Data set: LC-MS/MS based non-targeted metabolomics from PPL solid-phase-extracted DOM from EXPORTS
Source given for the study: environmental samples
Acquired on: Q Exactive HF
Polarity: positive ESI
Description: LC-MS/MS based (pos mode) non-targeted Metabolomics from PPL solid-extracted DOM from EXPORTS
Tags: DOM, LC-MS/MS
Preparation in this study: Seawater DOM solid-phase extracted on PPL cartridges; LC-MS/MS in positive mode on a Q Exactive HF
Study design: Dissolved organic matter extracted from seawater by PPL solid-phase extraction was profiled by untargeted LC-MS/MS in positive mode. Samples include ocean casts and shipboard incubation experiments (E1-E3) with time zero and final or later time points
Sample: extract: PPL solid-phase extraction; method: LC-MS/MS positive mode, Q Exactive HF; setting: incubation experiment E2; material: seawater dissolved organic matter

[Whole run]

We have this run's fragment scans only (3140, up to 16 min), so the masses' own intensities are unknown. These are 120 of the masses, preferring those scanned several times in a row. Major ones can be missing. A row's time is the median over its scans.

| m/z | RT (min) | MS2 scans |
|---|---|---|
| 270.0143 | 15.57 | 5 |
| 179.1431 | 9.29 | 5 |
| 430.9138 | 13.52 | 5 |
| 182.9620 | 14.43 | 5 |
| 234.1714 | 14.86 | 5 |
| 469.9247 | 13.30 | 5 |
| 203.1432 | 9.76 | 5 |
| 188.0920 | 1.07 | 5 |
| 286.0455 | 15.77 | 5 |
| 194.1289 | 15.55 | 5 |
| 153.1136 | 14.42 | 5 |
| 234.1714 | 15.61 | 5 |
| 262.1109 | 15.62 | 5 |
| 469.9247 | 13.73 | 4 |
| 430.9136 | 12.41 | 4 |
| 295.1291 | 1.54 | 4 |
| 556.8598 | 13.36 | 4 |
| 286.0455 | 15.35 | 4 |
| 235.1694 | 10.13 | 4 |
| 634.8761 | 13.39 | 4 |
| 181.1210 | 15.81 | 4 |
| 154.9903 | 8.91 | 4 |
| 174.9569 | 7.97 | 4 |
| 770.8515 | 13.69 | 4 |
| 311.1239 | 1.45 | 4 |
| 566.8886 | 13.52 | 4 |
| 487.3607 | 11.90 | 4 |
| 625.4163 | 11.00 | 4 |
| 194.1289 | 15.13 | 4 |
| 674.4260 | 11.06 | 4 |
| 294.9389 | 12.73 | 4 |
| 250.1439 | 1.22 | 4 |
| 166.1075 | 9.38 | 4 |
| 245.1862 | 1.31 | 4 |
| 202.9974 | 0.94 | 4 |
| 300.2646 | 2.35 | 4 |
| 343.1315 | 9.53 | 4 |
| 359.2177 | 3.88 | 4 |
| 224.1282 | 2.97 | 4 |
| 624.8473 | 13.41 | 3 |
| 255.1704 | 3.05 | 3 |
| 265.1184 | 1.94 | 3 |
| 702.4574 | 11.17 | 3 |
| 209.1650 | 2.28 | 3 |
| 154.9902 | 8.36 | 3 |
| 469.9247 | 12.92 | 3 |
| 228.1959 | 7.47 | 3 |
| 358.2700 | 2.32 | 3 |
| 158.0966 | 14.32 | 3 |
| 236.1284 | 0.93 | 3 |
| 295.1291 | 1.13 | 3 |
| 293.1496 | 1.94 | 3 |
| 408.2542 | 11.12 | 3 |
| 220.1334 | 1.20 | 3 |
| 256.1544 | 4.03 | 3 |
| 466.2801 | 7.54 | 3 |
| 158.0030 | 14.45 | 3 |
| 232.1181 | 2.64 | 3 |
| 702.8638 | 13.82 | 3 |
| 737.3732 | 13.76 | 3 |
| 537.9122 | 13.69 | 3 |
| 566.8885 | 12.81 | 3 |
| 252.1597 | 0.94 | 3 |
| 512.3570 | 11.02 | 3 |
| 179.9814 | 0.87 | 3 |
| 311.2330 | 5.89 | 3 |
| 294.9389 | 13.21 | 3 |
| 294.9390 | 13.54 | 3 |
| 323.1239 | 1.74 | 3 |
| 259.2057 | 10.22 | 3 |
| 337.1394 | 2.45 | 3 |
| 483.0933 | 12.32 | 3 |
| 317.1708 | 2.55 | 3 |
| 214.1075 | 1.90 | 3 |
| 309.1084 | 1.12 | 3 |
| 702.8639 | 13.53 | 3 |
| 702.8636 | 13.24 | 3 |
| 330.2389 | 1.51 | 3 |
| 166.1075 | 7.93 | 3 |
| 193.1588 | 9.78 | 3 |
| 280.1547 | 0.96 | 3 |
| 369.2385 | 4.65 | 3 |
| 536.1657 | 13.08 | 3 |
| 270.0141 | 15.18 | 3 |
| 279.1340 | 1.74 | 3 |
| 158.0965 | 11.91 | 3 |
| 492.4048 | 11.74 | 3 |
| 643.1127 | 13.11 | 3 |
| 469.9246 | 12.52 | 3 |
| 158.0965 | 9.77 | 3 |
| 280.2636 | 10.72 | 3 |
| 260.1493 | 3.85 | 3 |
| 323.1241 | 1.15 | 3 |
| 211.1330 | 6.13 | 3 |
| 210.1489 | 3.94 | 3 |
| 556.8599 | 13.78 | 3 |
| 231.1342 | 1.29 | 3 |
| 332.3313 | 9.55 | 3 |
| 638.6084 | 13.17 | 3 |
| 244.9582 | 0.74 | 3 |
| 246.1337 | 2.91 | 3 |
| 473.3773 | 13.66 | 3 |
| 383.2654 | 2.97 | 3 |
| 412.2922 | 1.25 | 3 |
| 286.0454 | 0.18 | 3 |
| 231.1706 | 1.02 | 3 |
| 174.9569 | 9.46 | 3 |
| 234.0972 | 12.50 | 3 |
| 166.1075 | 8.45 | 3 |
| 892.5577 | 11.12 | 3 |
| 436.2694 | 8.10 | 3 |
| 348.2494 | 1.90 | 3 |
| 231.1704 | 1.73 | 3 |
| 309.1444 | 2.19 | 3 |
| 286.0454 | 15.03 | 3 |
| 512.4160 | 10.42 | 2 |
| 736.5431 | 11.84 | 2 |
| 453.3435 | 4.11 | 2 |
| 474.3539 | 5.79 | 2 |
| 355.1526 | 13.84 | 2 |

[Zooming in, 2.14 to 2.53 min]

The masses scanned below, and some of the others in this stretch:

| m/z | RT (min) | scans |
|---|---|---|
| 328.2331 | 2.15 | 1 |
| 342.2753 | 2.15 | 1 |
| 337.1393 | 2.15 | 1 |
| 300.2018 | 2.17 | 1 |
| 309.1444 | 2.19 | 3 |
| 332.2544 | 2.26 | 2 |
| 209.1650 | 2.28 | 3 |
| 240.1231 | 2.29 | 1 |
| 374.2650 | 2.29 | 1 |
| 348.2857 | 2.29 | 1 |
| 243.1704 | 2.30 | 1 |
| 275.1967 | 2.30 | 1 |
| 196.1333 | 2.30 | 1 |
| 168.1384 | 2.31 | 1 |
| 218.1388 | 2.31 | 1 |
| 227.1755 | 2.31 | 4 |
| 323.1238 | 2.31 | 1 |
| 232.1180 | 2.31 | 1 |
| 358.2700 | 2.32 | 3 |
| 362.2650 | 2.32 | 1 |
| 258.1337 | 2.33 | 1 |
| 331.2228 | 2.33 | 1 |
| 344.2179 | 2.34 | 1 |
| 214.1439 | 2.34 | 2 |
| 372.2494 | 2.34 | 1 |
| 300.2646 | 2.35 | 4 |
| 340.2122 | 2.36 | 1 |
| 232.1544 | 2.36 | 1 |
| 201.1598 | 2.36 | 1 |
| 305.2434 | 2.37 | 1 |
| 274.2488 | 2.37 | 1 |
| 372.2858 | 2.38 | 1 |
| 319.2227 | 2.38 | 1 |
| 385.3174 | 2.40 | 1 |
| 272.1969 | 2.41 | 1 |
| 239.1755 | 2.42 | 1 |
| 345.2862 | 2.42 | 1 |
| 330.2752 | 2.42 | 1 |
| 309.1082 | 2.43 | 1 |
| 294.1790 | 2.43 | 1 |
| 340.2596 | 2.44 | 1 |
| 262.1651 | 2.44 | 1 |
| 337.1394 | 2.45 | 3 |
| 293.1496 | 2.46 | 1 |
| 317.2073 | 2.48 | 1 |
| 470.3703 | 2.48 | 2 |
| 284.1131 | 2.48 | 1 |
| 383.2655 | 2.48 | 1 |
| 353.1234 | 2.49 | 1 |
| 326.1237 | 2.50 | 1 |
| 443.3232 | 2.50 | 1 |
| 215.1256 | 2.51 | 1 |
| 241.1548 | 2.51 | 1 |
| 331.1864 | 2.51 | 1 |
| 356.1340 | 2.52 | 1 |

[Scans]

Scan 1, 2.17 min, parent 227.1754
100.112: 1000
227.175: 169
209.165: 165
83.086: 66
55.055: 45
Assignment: Composition C12H23N2O2+; not identified further. (p = 1.00)

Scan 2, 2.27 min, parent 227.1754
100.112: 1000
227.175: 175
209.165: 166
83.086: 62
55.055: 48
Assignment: Composition C12H23N2O2+; not identified further. (p = 1.00)

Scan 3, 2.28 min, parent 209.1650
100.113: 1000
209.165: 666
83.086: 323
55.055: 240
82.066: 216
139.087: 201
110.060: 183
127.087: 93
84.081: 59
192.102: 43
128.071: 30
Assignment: Composition C12H21N2O+; not identified further. (p = 1.00)

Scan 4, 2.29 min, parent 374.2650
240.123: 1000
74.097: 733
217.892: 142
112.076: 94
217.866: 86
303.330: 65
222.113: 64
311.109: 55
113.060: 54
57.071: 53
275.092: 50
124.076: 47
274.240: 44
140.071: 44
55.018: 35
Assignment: Best ion formula, uncertain: C18H36N3O5+. This ion alone may not settle the call. Much of the strong signal is not assigned to this ion.

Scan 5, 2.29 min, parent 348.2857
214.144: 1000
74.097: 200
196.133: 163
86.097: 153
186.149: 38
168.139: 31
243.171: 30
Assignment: Small ions: 86.097 C5H12N+, 74.097 C4H12N+. Possible markers: 86.097 (leucine or isoleucine immonium).

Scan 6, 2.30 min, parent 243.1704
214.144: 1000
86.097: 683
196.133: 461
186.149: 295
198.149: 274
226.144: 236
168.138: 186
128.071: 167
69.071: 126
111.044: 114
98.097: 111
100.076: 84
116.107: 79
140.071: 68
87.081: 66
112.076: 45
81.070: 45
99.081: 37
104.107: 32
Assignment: Composition C12H23N2O3+; not identified further. (p = 0.98)

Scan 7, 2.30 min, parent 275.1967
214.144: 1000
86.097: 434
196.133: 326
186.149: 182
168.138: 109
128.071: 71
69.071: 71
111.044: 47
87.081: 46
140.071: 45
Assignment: C13H27N2O4+; most likely C13H26N2O4 as [M+H]+. No structure assigned. (p = 0.77)

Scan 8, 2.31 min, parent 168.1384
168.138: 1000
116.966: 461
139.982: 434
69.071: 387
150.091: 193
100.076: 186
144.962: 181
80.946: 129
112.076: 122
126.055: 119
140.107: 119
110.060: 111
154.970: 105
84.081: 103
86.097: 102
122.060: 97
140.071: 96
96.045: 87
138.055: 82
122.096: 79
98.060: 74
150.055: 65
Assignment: Mass differences fit C2H4 to 140.107, C2H6O to 122.096, C4H8 to 112.076, C5H8 to 100.076. Best ion formula, uncertain: C10H18NO+.

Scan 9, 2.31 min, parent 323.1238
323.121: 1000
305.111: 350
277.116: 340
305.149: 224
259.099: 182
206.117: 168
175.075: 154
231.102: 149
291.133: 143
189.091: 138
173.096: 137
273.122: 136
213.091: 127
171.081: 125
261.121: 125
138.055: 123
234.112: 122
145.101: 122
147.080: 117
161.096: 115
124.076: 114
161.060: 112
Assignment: Small ions: 161.096 C11H13O+.

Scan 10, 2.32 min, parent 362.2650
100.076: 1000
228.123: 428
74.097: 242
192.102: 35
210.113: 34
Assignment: Small ions: 100.076 C5H10NO+, 74.097 C4H12N+. Ranked ion formulas (unconfirmed): C17H36N3O5+, score 0.44.

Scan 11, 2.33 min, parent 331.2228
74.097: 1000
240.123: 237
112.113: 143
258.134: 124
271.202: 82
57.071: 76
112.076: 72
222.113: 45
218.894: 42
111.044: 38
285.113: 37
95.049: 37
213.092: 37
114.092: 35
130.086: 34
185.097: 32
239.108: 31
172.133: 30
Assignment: Small ions: 112.113 C7H14N+, 112.076 C6H10NO+, 74.097 C4H12N+. Ranked ion formulas (unconfirmed): C16H31N2O5+, score 0.20.

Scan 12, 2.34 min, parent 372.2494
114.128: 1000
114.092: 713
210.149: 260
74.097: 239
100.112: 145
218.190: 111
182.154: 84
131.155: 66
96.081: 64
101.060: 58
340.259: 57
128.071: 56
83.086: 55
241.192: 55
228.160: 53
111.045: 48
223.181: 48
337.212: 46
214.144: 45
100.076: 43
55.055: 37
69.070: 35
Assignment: C18H34N3O5+; most likely C18H33N3O5 as [M+H]+. No structure assigned. (p = 0.72)

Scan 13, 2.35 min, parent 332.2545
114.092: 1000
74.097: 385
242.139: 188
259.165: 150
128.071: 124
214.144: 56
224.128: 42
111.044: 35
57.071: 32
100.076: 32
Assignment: Best ion formula, uncertain: C16H34N3O4+. (p = 0.61)

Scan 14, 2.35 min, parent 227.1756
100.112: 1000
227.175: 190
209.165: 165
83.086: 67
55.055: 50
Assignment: Composition C12H23N2O2+; not identified further. (p = 1.00)

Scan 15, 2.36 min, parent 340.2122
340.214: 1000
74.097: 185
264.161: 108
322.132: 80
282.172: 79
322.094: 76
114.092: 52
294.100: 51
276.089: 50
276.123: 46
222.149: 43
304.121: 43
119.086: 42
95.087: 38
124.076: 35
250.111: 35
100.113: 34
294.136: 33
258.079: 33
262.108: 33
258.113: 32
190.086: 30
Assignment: Best ion formula, uncertain: C18H30NO5+.

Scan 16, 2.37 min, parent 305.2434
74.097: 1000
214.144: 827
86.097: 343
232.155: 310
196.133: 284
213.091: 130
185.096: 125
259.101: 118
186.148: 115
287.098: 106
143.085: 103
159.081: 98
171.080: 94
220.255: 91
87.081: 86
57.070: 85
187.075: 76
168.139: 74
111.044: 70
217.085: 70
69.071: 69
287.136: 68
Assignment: C15H33N2O4+; most likely C15H29NO4 as [M+NH4]+. No structure assigned. (p = 0.80)

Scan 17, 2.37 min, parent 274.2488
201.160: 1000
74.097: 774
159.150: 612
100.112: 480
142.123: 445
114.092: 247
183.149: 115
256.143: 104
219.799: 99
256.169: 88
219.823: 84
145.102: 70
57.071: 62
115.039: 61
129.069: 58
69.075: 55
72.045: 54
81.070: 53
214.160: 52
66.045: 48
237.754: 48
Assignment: Best ion formula, uncertain: C14H32N3O2+. (p = 0.55)

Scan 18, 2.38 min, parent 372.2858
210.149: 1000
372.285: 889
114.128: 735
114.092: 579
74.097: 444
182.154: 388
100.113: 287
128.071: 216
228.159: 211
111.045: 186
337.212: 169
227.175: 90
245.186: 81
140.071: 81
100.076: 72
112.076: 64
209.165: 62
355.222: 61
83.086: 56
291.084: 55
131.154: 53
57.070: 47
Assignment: C19H38N3O4+; most likely C19H37N3O4 as [M+H]+. No structure assigned. This scan alone may not settle the call. (p = 0.77)

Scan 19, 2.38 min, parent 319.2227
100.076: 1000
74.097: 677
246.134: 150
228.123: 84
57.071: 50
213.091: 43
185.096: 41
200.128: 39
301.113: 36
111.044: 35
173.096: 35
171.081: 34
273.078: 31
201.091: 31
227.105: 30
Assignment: C15H31N2O5+; most likely C15H27NO5 as [M+NH4]+. No structure assigned. This scan alone may not settle the call. (p = 0.74)

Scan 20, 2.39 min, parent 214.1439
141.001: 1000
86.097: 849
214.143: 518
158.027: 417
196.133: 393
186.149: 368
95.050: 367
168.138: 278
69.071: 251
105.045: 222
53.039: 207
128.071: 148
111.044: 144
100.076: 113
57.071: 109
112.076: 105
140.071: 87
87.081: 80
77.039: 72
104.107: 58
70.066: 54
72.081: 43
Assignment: Mass differences fit H2O to 196.133, CO to 186.149, CH2O2 to 168.138. Composition C11H20NO3+; not identified further. (p = 1.00)

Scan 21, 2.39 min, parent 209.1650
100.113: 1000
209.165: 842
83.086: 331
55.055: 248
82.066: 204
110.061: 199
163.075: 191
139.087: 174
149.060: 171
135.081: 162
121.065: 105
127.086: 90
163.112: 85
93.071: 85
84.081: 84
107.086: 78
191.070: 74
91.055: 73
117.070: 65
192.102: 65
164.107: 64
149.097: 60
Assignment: Composition C12H21N2O+; not identified further. (p = 1.00)

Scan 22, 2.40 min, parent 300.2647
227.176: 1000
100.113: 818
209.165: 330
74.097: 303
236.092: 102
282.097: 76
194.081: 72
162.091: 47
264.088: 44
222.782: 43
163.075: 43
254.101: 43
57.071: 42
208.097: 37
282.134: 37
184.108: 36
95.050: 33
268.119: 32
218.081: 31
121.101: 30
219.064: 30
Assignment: C16H34N3O2+; most likely C16H33N3O2 as [M+H]+. No structure assigned. This scan alone may not settle the call. (p = 0.91).
Chance of each structure for C16H33N3O2 [M+H]+: CCCCNC(=O)CCCCC(=O)NCCCCCCN (in silico), p=16% | other, p=84%

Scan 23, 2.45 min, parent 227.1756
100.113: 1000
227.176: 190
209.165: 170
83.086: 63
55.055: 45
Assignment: Composition C12H23N2O2+; not identified further. (p = 1.00)

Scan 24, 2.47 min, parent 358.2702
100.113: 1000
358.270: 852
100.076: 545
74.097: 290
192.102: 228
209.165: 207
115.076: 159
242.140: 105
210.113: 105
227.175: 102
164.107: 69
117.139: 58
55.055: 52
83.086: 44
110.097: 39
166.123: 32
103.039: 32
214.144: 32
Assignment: C18H36N3O4+; most likely C18H35N3O4 as [M+H]+. No structure assigned. (p = 0.90)

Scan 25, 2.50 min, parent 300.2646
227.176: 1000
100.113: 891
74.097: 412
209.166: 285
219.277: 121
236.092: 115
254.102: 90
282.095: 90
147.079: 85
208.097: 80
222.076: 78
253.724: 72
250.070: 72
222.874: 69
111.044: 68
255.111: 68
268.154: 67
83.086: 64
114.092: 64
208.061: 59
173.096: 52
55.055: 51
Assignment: C16H34N3O2+; most likely C16H33N3O2 as [M+H]+. No structure assigned. This scan alone may not settle the call. (p = 0.92).
Chance of each structure for C16H33N3O2 [M+H]+: CCCCNC(=O)CCCCC(=O)NCCCCCCN (in silico), p=16% | other, p=84%

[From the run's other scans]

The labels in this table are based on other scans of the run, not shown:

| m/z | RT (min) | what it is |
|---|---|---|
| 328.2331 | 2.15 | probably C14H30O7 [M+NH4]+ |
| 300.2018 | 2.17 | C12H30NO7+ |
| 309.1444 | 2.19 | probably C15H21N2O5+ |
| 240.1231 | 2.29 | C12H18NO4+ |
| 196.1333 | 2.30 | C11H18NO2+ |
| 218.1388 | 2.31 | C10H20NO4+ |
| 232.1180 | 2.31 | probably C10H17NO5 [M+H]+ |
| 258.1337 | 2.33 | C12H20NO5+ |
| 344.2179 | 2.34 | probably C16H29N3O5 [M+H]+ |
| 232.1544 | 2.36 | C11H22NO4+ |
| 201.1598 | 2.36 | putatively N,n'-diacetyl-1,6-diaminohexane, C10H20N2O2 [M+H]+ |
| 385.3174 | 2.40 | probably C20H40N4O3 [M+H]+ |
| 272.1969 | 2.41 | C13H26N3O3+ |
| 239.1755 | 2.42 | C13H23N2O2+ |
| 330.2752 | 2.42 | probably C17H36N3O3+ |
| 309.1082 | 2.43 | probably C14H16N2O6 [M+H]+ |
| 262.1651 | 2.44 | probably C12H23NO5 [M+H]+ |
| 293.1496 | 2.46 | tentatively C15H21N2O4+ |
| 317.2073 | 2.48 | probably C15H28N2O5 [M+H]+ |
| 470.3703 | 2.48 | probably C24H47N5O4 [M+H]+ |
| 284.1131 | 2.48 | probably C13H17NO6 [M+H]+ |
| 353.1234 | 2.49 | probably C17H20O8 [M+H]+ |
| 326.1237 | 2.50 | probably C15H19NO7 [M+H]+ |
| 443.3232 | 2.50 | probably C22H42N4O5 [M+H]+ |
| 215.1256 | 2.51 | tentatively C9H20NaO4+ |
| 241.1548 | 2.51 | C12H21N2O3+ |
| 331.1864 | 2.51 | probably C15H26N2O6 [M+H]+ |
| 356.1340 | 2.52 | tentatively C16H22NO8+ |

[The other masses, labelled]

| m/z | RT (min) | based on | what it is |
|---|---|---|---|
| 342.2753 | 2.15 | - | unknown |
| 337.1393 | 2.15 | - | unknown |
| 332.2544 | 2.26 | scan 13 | tentatively C16H34N3O4+ |
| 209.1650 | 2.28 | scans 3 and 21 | C12H21N2O+ |
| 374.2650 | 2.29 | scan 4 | tentatively C18H36N3O5+ (the spectrum may be mixed) |
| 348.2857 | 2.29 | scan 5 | unknown |
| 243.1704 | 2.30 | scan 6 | C12H23N2O3+ |
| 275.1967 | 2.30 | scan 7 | probably C13H26N2O4 [M+H]+ |
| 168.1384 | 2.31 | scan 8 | tentatively C10H18NO+ |
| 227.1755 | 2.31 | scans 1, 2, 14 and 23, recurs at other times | C12H23N2O2+ (perhaps background, or a peak's tail) |
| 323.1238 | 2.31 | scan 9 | unknown |
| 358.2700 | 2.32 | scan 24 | probably C18H35N3O4 [M+H]+ |
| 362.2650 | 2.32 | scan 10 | unknown |
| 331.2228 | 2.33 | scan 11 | unknown |
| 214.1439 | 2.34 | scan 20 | C11H20NO3+ |
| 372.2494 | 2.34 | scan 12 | probably C18H33N3O5 [M+H]+ |
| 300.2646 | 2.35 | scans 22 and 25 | probably C16H33N3O2 [M+H]+ |
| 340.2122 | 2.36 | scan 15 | tentatively C18H30NO5+ |
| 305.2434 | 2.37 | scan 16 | probably C15H29NO4 [M+NH4]+ |
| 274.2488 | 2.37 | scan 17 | tentatively C14H32N3O2+ |
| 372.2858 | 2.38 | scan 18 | probably C19H37N3O4 [M+H]+ |
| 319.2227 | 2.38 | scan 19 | probably C15H27NO5 [M+NH4]+ |
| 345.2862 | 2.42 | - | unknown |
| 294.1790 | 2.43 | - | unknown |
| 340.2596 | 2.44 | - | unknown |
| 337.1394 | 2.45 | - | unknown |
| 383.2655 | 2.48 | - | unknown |